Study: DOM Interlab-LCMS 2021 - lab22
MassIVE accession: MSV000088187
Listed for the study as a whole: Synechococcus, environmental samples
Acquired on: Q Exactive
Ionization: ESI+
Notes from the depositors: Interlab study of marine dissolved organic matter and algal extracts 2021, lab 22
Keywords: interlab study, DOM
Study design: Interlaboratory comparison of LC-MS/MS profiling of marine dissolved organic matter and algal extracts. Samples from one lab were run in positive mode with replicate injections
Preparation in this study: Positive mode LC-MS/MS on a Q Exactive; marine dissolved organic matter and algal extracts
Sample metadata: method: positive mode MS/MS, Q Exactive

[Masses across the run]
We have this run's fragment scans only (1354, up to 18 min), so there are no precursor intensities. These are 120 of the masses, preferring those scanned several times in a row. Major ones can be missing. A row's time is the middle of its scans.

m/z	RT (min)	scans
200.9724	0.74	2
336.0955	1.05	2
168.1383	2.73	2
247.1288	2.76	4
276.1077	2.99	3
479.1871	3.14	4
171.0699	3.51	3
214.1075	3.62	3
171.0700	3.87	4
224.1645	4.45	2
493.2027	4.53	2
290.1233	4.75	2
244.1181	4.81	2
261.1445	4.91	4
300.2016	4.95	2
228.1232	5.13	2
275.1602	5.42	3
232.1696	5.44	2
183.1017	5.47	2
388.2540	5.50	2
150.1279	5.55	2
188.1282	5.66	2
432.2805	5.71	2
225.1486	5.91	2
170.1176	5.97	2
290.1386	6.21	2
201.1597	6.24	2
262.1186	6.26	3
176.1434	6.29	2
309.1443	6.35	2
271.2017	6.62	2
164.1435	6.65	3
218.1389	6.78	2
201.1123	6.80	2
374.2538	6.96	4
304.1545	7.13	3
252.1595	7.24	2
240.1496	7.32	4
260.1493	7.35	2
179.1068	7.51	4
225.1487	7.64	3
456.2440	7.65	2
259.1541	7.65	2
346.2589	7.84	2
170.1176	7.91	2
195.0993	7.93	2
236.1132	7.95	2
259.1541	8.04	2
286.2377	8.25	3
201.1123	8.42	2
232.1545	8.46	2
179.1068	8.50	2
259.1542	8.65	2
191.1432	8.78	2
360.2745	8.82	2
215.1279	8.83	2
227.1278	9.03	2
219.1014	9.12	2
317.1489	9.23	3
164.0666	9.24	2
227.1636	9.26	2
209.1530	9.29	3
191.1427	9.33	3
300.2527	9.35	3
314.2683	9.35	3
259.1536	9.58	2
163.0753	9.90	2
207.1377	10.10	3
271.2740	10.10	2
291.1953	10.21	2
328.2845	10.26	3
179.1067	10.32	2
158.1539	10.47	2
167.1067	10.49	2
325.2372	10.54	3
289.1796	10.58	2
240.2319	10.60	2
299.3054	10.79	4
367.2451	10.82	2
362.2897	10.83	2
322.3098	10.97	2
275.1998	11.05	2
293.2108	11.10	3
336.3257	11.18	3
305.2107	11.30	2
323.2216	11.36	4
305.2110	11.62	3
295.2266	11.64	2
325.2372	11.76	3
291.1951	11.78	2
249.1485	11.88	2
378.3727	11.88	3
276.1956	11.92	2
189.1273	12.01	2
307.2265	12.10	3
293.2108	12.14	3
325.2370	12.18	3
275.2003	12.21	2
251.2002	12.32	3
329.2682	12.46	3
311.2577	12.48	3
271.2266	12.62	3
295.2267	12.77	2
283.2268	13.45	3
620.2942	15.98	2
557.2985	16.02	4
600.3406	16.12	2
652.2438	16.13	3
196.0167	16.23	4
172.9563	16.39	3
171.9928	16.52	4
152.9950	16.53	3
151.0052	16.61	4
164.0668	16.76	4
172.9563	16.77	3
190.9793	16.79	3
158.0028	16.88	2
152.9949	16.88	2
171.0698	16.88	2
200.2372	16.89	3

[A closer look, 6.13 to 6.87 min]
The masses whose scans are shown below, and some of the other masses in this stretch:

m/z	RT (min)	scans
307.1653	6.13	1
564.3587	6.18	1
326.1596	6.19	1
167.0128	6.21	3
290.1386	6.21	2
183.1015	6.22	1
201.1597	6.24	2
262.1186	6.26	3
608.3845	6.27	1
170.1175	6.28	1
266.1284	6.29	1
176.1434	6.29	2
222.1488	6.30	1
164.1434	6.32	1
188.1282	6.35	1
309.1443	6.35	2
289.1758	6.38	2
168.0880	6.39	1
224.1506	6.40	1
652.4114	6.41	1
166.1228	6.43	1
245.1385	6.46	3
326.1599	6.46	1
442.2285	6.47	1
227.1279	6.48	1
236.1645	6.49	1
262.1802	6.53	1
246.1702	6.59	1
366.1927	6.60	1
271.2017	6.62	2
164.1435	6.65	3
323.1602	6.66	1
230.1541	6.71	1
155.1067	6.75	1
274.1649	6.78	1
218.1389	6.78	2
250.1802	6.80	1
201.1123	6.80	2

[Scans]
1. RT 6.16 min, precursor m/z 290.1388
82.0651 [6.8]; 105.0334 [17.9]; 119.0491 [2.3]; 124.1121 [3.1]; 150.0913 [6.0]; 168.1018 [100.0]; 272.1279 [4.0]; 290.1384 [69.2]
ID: [M+H]+ of Benzoylecgonine (C16H19NO4); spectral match. CN1C2CCC1C(C(=O)O)C(OC(=O)c1ccccc1)C2. Belongs to Benzene and substituted derivatives.
Fragment ions: 82.0651 C5H8N+; 105.0334 C7H5O+ benzoyl; 119.0491 C8H7O+; 124.1121 C8H14N+; 150.0913 C9H12NO+; 168.1018 C9H14NO2+ (piece *C1CC2CCC(C1C(=O)O)N2C); 272.1279 C16H18NO3+ (loss of H2O); 290.1384 C16H20NO4+ precursor

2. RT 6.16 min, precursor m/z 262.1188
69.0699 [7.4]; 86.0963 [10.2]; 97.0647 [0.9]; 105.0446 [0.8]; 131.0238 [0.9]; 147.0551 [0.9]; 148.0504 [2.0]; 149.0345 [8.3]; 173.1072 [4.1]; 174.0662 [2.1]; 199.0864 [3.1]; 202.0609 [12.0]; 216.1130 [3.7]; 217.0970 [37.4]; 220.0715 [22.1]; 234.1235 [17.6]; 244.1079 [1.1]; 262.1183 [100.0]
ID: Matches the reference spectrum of Imazapyr. Formula C13H15N3O3, ion [M+H]+, structure C(C)(C)C1(C)N=C(c2ncccc2C(=O)O)NC1=O. Regioisomers cannot be ruled out by MS2.
Fragment ions: 69.0699 C5H9+; 86.0963 C5H12N+; 97.0647 C6H9O+; 105.0446 C6H5N2+; 147.0551 C8H7N2O+; 148.0504 C7H6N3O+; 149.0345 C7H5N2O2+; 173.1072 C11H13N2+ (loss of C2H3NO3); 174.0662 C9H8N3O+ (loss of C4H8O2); 199.0864 C12H11N2O+ (loss of CH5NO2); 202.0609 C10H8N3O2+ (loss of C3H8O); 216.1130 C12H14N3O+ (loss of CH2O2); 217.0970 C12H13N2O2+ (loss of CH3NO); 220.0715 C10H10N3O3+ (loss of C3H6); 234.1235 C12H16N3O2+ (loss of CO); 244.1079 C13H14N3O2+ (loss of H2O); 262.1183 C13H16N3O3+ precursor

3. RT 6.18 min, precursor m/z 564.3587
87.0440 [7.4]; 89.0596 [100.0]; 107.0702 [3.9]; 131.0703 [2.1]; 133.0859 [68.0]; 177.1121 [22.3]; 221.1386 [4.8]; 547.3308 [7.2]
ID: Putatively dodecaethylene glycol (C24H50O13, [M+NH4]+): OCCOCCOCCOCCOCCOCCOCCOCCOCCOCCOCCOCCO No standard was run, so an isomer is possible. Class: Organic oxygen compounds > Organooxygen compounds.
Fragment ions: 87.0440 C4H7O2+; 89.0596 C4H9O2+ (piece *CCOCCO); 131.0703 C6H11O3+; 133.0859 C6H13O3+ (piece *CCOCCOCCO); 177.1121 C8H17O4+ (piece *CCOCCOCCOCCO); 221.1386 C10H21O5+ (piece *CCOCCOCCOCCOCCO); 547.3308 C24H51O13+ (loss of NH3)

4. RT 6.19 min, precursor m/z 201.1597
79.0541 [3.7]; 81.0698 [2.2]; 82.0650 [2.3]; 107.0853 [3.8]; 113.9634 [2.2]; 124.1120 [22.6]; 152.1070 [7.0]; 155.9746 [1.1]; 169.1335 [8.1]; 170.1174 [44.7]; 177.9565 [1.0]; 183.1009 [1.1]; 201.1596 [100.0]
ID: Ion formula C10H21N2O2+; adduct and structure open. Estimated probability 0.99.
Fragment ions: 79.0541 C6H7+; 81.0698 C6H9+; 82.0650 C5H8N+; 107.0853 C8H11+; 124.1120 C8H14N+ (loss of C2H7NO2); 152.1070 C9H14NO+; 169.1335 C9H17N2O+ (loss of CH4O); 170.1174 C9H16NO2+ (loss of CH5N); 201.1596 C10H21N2O2+ precursor

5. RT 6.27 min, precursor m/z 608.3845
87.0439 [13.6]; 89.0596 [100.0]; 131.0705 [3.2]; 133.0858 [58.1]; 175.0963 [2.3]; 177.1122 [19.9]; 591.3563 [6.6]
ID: Formula C26H54O14, ion [M+NH4]+. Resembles HO-PEG13-OH (OCCOCCOCCOCCOCCOCCOCCOCCOCCOCCOCCOCCOCCO) but not peak for peak; possibly an isomer.
Fragment ions: 87.0439 C4H7O2+; 89.0596 C4H9O2+; 133.0858 C6H13O3+; 177.1122 C8H17O4+

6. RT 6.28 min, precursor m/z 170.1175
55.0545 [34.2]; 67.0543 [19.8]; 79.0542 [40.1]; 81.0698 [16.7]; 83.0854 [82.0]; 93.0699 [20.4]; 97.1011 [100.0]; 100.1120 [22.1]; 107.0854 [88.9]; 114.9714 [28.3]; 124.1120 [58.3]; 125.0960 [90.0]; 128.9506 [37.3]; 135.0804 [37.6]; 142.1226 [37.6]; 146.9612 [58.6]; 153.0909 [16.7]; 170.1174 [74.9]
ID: Ion formula C9H16NO2+; adduct and structure open. Estimated probability 1.00.
Fragment ions: 55.0545 C4H7+; 67.0543 C5H7+; 79.0542 C6H7+ (loss of C3H9NO2); 81.0698 C6H9+ (loss of C3H7NO2); 83.0854 C6H11+ (loss of C3H5NO2); 93.0699 C7H9+ (loss of C2H7NO2); 97.1011 C7H13+ (loss of C2H3NO2); 100.1120 C6H14N+ (loss of C3H2O2); 107.0854 C8H11+ (loss of CH5NO2); 124.1120 C8H14N+ (loss of CH2O2); 125.0960 C8H13O+ (loss of CH3NO); 135.0804 C9H11O+ (loss of H2O + NH3); 142.1226 C8H16NO+ (loss of CO); 153.0909 C9H13O2+ (loss of NH3); 170.1174 C9H16NO2+ precursor

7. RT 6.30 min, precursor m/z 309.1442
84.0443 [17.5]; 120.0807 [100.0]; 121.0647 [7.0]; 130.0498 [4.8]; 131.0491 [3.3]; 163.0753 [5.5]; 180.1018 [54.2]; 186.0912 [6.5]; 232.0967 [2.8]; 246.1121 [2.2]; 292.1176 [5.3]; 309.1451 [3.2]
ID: C15H21N2O5+; most likely C15H20N2O5 as [M+H]+. No structure assigned. Estimated probability 1.00. Class: Carboxylic acids and derivatives.
Fragment ions: 84.0443 C4H6NO+; 120.0807 C8H10N+; 121.0647 C8H9O+; 130.0498 C5H8NO3+; 163.0753 C10H11O2+; 180.1018 C10H14NO2+; 186.0912 C12H12NO+; 292.1176 C15H18NO5+ (loss of NH3); 309.1451 C15H21N2O5+ precursor
Possible structures for C15H20N2O5 [M+H]+ (probability): COC(=O)C(Cc1ccccc1)NC(=O)CCC(N)C(=O)O (in silico): 23%; other: 77%

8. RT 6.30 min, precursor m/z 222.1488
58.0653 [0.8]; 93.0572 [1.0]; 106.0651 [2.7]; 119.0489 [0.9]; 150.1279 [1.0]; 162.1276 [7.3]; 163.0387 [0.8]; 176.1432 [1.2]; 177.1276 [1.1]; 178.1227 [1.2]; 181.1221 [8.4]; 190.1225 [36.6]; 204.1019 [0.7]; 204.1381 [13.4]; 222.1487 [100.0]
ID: Ion formula C13H20NO2+; adduct and structure open. Estimated probability 0.99.
Fragment ions: 106.0651 C7H8N+; 162.1276 C11H16N+ (loss of C2H4O2); 181.1221 C11H17O2+ (loss of C2H3N); 190.1225 C12H16NO+ (loss of CH4O); 204.1381 C13H18NO+ (loss of H2O); 222.1487 C13H20NO2+ precursor

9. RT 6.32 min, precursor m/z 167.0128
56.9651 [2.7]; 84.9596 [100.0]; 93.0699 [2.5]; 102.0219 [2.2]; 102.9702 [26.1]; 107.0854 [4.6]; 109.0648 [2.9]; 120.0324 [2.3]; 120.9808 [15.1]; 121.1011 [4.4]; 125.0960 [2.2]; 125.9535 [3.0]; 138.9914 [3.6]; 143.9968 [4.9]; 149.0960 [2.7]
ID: Reads as inorganic or metal-containing ion. Estimated probability 0.80.

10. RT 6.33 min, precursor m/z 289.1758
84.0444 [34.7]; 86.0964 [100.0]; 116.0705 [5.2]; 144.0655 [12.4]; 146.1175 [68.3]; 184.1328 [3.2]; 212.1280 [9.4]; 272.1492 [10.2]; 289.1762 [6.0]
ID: C13H25N2O5+; most likely C13H24N2O5 as [M+H]+. No structure assigned. Estimated probability 1.00. Class: Carboxylic acids and derivatives.
Fragment ions: 84.0444 C4H6NO+; 86.0964 C5H12N+; 116.0705 C5H10NO2+; 144.0655 C6H10NO3+; 146.1175 C7H16NO2+; 212.1280 C11H18NO3+ (loss of C2H7NO2); 272.1492 C13H22NO5+ (loss of NH3); 289.1762 C13H25N2O5+ precursor
Possible structures for C13H24N2O5 [M+H]+ (probability): COC(=O)C(N)CCC(=O)NC(CC(C)C)C(=O)OC (in silico): 13%; other: 87%

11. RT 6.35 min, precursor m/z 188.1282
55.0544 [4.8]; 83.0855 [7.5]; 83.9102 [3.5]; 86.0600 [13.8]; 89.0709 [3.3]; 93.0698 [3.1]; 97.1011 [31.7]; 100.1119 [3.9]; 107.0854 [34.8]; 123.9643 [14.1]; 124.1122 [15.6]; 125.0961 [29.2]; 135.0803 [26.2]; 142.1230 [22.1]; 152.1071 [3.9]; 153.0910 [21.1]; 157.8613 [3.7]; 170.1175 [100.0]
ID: [M+H]+ of C9H17NO3; best candidate, uncertain: 9-amino-9-oxononanoic acid, NC(=O)CCCCCCCC(=O)O. Estimated probability 0.52. Class: Fatty Acyls.
Fragment ions: 55.0544 C4H7+; 83.0855 C6H11+; 86.0600 C4H8NO+; 97.1011 C7H13+ (loss of C2H5NO3); 107.0854 C8H11+; 124.1122 C8H14N+ (loss of CH2O2 + H2O); 125.0961 C8H13O+ (loss of CH5NO2); 135.0803 C9H11O+ (loss of 2 H2O + NH3); 142.1230 C8H16NO+ (loss of CH2O2); 153.0910 C9H13O2+ (loss of H2O + NH3); 170.1175 C9H16NO2+ (loss of H2O)
Possible structures for C9H17NO3 [M+H]+ (probability): 9-amino-9-oxononanoic acid, NC(=O)CCCCCCCC(=O)O: 52%; 8-amino-7-oxononanoic acid, CC(N)C(=O)CCCCCC(=O)O: 7%; 8-amino-2-methyl-8-oxooctanoic acid, CC(CCCCCC(N)=O)C(=O)O: 5%; other: 36%

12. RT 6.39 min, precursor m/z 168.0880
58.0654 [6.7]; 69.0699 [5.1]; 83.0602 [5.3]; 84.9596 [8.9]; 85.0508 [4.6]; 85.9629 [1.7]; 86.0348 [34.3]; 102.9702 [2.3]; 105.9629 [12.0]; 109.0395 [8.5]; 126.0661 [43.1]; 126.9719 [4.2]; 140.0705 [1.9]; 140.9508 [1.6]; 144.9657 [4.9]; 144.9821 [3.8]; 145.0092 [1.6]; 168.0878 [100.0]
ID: C6H10N5O+; most likely C6H9N5O as [M+H]+. No structure assigned. Estimated probability 0.92. Class: Triazines.
Fragment ions: 58.0654 C3H8N+; 83.0602 C4H7N2+ (loss of C2H3N3O); 109.0395 C5H5N2O+ (loss of CH5N3); 126.0661 C5H8N3O+ (loss of CH2N2); 168.0878 C6H10N5O+ precursor
Possible structures for C6H9N5O [M+H]+ (probability): n-cyclopropylammeline, Nc1nc(O)nc(NC2CC2)n1: 24%; 6-amino-4-(prop-2-enylamino)-1H-1,3,5-triazin-2-one, C=CCNc1nc(N)[nH]c(=O)n1: 6%; other: 70%

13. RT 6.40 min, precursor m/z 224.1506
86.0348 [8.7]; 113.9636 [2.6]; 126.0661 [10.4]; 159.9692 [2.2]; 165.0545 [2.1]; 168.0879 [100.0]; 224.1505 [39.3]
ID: Ion formula C10H18N5O+; adduct and structure open. Estimated probability 1.00. Class: Triazines.
Fragment ions: 126.0661 C5H8N3O+ (loss of C5H10N2); 168.0879 C6H10N5O+ (loss of C4H8); 224.1505 C10H18N5O+ precursor

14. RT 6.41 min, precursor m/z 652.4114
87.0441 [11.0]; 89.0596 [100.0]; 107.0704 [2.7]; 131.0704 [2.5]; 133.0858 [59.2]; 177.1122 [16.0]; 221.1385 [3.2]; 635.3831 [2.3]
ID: Level 3: C28H58O15 | [M+NH4]+ | HO-PEG14-OH or isomer | C(COCCOCCO)OCCOCCOCCOCCOCCOCCOCCOCCOCCOCCOCCO.
Fragment ions: 87.0441 C4H7O2+; 89.0596 C4H9O2+; 131.0704 C6H11O3+; 133.0858 C6H13O3+; 177.1122 C8H17O4+; 221.1385 C10H21O5+

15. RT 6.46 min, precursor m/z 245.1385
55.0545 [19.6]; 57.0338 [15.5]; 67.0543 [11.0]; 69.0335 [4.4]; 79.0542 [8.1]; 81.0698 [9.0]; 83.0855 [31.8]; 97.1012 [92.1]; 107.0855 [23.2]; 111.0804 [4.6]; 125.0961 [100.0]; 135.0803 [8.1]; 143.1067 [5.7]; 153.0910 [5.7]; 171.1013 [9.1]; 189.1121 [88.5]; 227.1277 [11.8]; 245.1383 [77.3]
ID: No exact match. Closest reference: Diethyl 2-methyl-3-oxosuccinate, CCOC(=O)C(=O)C(C)C(=O)OCC ([M+H]+ 203.0914), shifted by +42.0470 (+C3H6). Formula C12H20O5, [M+H]+. The scaffold is a hypothesis.
Fragment ions: 55.0545 C4H7+; 57.0338 C3H5O+; 67.0543 C5H7+; 69.0335 C4H5O+; 79.0542 C6H7+; 81.0698 C6H9+; 83.0855 C6H11+; 97.1012 C7H13+; 107.0855 C8H11+; 111.0804 C7H11O+; 125.0961 C8H13O+; 135.0803 C9H11O+; 153.0910 C9H13O2+ (loss of C3H8O3); 171.1013 C9H15O3+ (loss of C3H6O2); 189.1121 C9H17O4+ (loss of C3H4O); 245.1383 C12H21O5+ precursor

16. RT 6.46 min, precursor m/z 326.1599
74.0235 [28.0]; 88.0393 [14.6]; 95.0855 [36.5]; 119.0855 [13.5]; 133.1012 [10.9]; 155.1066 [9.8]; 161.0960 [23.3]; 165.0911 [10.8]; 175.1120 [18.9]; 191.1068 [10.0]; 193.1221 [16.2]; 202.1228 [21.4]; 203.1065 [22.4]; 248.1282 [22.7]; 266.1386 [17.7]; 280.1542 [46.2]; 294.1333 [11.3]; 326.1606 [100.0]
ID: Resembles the [M+H]+ spectrum of 3-Pyrrolidineacetic acid, 2-carboxy-4-[(1Z,3E,5R)-5-carboxy-1-methyl-1,3-hexadien-1-yl]-, (2S,3S,4S)- (CC(=CC=CC(C)C(=O)O)C1CNC(C(=O)O)C1CC(=O)O, m/z 312.1442); the precursor differs by +CH2. That gives C16H23NO6 ([M+H]+). Most simply one more CH2 (methylated form or homolog), position undetermined. The scaffold is a hypothesis.
Fragment ions: 88.0393 C3H6NO2+; 95.0855 C7H11+; 119.0855 C9H11+; 133.1012 C10H13+; 155.1066 C9H15O2+; 161.0960 C11H13O+; 165.0911 C10H13O2+; 175.1120 C12H15O+; 191.1068 C12H15O2+; 193.1221 C12H17O2+; 202.1228 C13H16NO+; 203.1065 C13H15O2+; 248.1282 C14H18NO3+ (loss of C2H6O3); 266.1386 C14H20NO4+ (loss of C2H4O2); 280.1542 C15H22NO4+ (loss of CH2O2); 294.1333 C15H20NO5+ (loss of CH4O); 326.1606 C16H24NO6+ precursor

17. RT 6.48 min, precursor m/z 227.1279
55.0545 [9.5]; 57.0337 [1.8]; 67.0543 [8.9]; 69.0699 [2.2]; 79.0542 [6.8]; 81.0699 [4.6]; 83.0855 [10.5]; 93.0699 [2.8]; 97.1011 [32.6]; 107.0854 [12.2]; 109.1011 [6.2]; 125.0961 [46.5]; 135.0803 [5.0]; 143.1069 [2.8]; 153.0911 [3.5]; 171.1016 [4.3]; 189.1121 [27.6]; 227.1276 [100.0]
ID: Ion formula C12H19O4+; adduct and structure open. Estimated probability 1.00.
Fragment ions: 55.0545 C4H7+; 67.0543 C5H7+; 69.0699 C5H9+; 79.0542 C6H7+; 81.0699 C6H9+; 83.0855 C6H11+; 93.0699 C7H9+; 97.1011 C7H13+; 107.0854 C8H11+; 109.1011 C8H13+; 125.0961 C8H13O+; 135.0803 C9H11O+ (loss of C3H8O3); 143.1069 C8H15O2+ (loss of C4H4O2); 153.0911 C9H13O2+ (loss of C3H6O2); 171.1016 C9H15O3+ (loss of C3H4O); 189.1121 C9H17O4+ (loss of C3H2); 227.1276 C12H19O4+ precursor

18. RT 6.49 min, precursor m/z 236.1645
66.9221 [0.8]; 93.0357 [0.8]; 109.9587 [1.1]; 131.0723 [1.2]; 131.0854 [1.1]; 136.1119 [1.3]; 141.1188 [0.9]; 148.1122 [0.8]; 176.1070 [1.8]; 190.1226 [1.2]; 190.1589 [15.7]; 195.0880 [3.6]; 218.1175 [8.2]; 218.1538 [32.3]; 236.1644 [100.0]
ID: C14H22NO2+; most likely C14H21NO2 as [M+H]+. No structure assigned. Estimated probability 0.94.
Fragment ions: 176.1070 C11H14NO+ (loss of C3H8O); 190.1589 C13H20N+ (loss of CH2O2); 218.1538 C14H20NO+ (loss of H2O); 236.1644 C14H22NO2+ precursor
Possible structures for C14H21NO2 [M+H]+ (probability): 3-methyl-2-(4-propylanilino)butanoic acid, CCCc1ccc(NC(C(=O)O)C(C)C)cc1: 7%; 2,2-dimethyl-3-(4-propylanilino)propanoic acid, CCCc1ccc(NCC(C)(C)C(=O)O)cc1: 3%; other: 90%

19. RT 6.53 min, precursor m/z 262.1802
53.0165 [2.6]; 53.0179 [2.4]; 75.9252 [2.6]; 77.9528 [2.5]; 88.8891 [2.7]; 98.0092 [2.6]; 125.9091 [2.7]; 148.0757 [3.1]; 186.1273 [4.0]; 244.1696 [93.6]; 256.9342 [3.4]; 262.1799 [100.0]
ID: C16H24NO2+; most likely C16H23NO2 as [M+H]+. No structure assigned. Estimated probability 0.86.
Fragment ions: 186.1273 C13H16N+ (loss of C3H8O2); 244.1696 C16H22NO+ (loss of H2O); 262.1799 C16H24NO2+ precursor

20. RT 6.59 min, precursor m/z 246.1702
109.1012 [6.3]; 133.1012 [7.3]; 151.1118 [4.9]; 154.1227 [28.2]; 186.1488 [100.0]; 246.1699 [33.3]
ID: Ion formula C12H24NO4+; adduct and structure open. Estimated probability 1.00. Class: Carboxylic acids and derivatives.
Fragment ions: 109.1012 C8H13+; 133.1012 C10H13+; 151.1118 C10H15O+; 154.1227 C9H16NO+ (loss of C3H8O3); 186.1488 C10H20NO2+ (loss of C2H4O2); 246.1699 C12H24NO4+ precursor

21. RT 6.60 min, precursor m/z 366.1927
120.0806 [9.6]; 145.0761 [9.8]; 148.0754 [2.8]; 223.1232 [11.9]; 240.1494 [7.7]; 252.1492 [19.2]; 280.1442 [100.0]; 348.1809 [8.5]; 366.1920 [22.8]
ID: Ion formula probably C20H24N5O2+. Estimated probability 0.58.
Fragment ions: 120.0806 C8H10N+; 145.0761 C9H9N2+; 223.1232 C15H15N2+; 240.1494 C15H18N3+; 252.1492 C16H18N3+; 280.1442 C17H18N3O+ (loss of C3H6N2O); 348.1809 C20H22N5O+ (loss of H2O); 366.1920 C20H24N5O2+ precursor

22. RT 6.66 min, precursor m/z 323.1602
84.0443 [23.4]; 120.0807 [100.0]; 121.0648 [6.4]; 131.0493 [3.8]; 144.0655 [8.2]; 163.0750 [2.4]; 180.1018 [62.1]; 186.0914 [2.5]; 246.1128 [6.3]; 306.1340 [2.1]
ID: Level 3: related to the [M+H]+ ion of 3-amino-4-((1-methoxy-1-oxo-3-phenylpropan-2-yl)amino)-2-oxobutanoic acid pentanoyl chloride, CCCCC(=O)NC(CNC(Cc1ccccc1)C(=O)OC)C(=O)C(=O)O, with -C3H4O (-56.0262 Da). Formula C16H22N2O5, [M+H]+. The link is tentative.
Fragment ions: 120.0807 C8H10N+; 121.0648 C8H9O+; 131.0493 C9H7O+; 144.0655 C6H10NO3+; 163.0750 C10H11O2+; 180.1018 C10H14NO2+

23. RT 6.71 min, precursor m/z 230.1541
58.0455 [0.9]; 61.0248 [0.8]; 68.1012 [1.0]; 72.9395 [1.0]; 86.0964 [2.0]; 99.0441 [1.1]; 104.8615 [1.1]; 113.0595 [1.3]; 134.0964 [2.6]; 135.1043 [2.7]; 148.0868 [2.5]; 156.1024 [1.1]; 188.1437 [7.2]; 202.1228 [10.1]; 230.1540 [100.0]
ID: Ion formula C15H20NO+; adduct and structure open. Estimated probability 0.95.
Fragment ions: 86.0964 C5H12N+; 134.0964 C9H12N+ (loss of C6H8O); 135.1043 C9H13N+•; 188.1437 C13H18N+ (loss of C2H2O); 202.1228 C13H16NO+ (loss of C2H4); 230.1540 C15H20NO+ precursor

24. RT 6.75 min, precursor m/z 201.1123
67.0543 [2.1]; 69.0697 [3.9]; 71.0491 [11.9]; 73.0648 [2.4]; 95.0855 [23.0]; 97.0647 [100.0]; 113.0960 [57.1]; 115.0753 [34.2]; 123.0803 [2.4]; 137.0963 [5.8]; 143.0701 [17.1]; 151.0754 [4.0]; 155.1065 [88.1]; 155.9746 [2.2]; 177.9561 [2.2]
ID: C10H17O4+; most likely C10H16O4 as [M+H]+. No structure assigned. Estimated probability 0.85.
Fragment ions: 71.0491 C4H7O+; 95.0855 C7H11+; 97.0647 C6H9O+; 113.0960 C7H13O+ (loss of C3H4O3); 115.0753 C6H11O2+ (loss of C4H6O2); 137.0963 C9H13O+ (loss of CH2O2 + H2O); 143.0701 C7H11O3+ (loss of C3H6O); 155.1065 C9H15O2+ (loss of CH2O2)

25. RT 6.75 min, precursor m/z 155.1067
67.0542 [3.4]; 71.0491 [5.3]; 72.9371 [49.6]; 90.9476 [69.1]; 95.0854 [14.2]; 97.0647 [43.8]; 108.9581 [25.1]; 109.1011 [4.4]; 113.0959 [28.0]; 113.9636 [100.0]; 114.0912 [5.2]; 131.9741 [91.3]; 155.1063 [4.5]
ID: C9H15O2+; most likely C9H14O2 as [M+H]+. No structure assigned. Much of the strong signal is not assigned to this ion.

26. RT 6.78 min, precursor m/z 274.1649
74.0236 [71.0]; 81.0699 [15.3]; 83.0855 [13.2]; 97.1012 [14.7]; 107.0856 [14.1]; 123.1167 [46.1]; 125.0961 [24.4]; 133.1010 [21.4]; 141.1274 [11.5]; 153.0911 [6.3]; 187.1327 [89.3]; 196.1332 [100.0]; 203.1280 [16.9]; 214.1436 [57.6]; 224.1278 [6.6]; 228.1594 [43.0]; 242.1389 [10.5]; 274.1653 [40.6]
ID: C13H24NO5+; most likely C13H23NO5 as [M+H]+. No structure assigned. Estimated probability 0.98.
Fragment ions: 74.0236 C2H4NO2+; 81.0699 C6H9+; 83.0855 C6H11+; 97.1012 C7H13+; 107.0856 C8H11+; 123.1167 C9H15+; 125.0961 C8H13O+; 133.1010 C10H13+; 141.1274 C9H17O+; 153.0911 C9H13O2+; 187.1327 C10H19O3+ (loss of C3H5NO2); 196.1332 C11H18NO2+ (loss of C2H6O3); 203.1280 C10H19O4+ (loss of C3H5NO); 214.1436 C11H20NO3+ (loss of C2H4O2); 224.1278 C12H18NO3+; 228.1594 C12H22NO3+ (loss of CH2O2); 242.1389 C12H20NO4+ (loss of CH4O); 274.1653 C13H24NO5+ precursor

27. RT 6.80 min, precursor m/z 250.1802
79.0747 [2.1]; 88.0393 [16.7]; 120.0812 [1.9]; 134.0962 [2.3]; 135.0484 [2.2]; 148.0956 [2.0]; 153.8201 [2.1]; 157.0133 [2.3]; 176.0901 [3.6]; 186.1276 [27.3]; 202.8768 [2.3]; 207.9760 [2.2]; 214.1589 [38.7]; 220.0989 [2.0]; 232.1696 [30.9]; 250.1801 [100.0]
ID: C15H24NO2+; most likely C15H23NO2 as [M+H]+. No structure assigned. Estimated probability 0.92.
Fragment ions: 88.0393 C3H6NO2+; 120.0812 C8H10N+; 134.0962 C9H12N+; 186.1276 C13H16N+; 214.1589 C15H20N+ (loss of 2 H2O); 232.1696 C15H22NO+ (loss of H2O); 250.1801 C15H24NO2+ precursor

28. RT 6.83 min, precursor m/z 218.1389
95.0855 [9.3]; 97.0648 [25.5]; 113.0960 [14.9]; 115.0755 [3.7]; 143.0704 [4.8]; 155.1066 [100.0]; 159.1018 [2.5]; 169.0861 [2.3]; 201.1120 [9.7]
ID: Appears at about the same time as scan 24, and the two masses fit one molecule, C10H16O4, as [M+H]+ there and [M+NH4]+ here. That would make the ion C10H20NO4+.
Fragment ions: 95.0855 C7H11+; 97.0648 C6H9O+; 113.0960 C7H13O+; 143.0704 C7H11O3+ (loss of C3H9NO); 155.1066 C9H15O2+ (loss of CH5NO2); 201.1120 C10H17O4+ (loss of NH3)

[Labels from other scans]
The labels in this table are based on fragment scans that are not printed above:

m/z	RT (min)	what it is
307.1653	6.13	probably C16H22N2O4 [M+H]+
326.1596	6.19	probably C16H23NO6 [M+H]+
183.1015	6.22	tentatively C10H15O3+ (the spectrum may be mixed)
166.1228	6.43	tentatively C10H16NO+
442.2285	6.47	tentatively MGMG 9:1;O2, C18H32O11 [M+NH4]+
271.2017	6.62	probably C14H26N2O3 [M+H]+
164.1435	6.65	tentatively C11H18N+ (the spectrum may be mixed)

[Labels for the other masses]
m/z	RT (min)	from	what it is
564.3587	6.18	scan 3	putatively dodecaethylene glycol, C24H50O13 [M+NH4]+, usually a lab contaminant
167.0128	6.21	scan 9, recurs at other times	probably an inorganic or metal-containing ion (perhaps background, or a peak's tail)
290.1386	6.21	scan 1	putatively Benzoylecgonine, C16H19NO4 [M+H]+
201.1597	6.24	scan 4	C10H21N2O2+
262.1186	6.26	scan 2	putatively Imazapyr, C13H15N3O3 [M+H]+
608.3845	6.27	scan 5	tentatively HO-PEG13-OH or an isomer, C26H54O14 [M+NH4]+, usually a lab contaminant
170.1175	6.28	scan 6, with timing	probably [M+H-H2O]+ of the molecule that gives 188.1282 (tentatively 9-amino-9-oxononanoic acid)
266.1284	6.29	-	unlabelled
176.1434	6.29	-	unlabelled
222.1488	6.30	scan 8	C13H20NO2+
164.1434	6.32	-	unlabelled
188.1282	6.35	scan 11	tentatively 9-amino-9-oxononanoic acid, C9H17NO3 [M+H]+
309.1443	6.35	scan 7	probably C15H20N2O5 [M+H]+
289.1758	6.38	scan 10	probably C13H24N2O5 [M+H]+
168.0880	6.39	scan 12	probably C6H9N5O [M+H]+
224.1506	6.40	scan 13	C10H18N5O+
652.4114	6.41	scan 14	tentatively HO-PEG14-OH or an isomer, C28H58O15 [M+NH4]+, usually a lab contaminant
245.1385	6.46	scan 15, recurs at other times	probably C12H20O5 [M+H]+ (perhaps background, or a peak's tail)
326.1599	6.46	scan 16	probably C16H23NO6 [M+H]+
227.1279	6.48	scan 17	C12H19O4+
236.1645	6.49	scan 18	probably C14H21NO2 [M+H]+
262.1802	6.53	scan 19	probably C16H23NO2 [M+H]+
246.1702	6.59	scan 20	C12H24NO4+
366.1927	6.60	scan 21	tentatively C20H24N5O2+
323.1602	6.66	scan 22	probably C16H22N2O5 [M+H]+
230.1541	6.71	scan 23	C15H20NO+
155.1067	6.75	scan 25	probably C9H14O2 [M+H]+ (the spectrum may be mixed)
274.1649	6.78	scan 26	probably C13H23NO5 [M+H]+
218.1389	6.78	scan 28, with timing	probably [M+NH4]+ of the molecule that gives 201.1123 (C10H16O4)
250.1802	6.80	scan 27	probably C15H23NO2 [M+H]+
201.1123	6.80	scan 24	probably C10H16O4 [M+H]+

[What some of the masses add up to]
- At 6.35 min, 2 masses probably come from one molecule, tentatively 9-amino-9-oxononanoic acid (C9H17NO3): 188.1282 [M+H]+ and 170.1175 [M+H-H2O]+.
- At 6.80 min, 2 masses probably come from one molecule, C10H16O4: 201.1123 [M+H]+ and 218.1389 [M+NH4]+.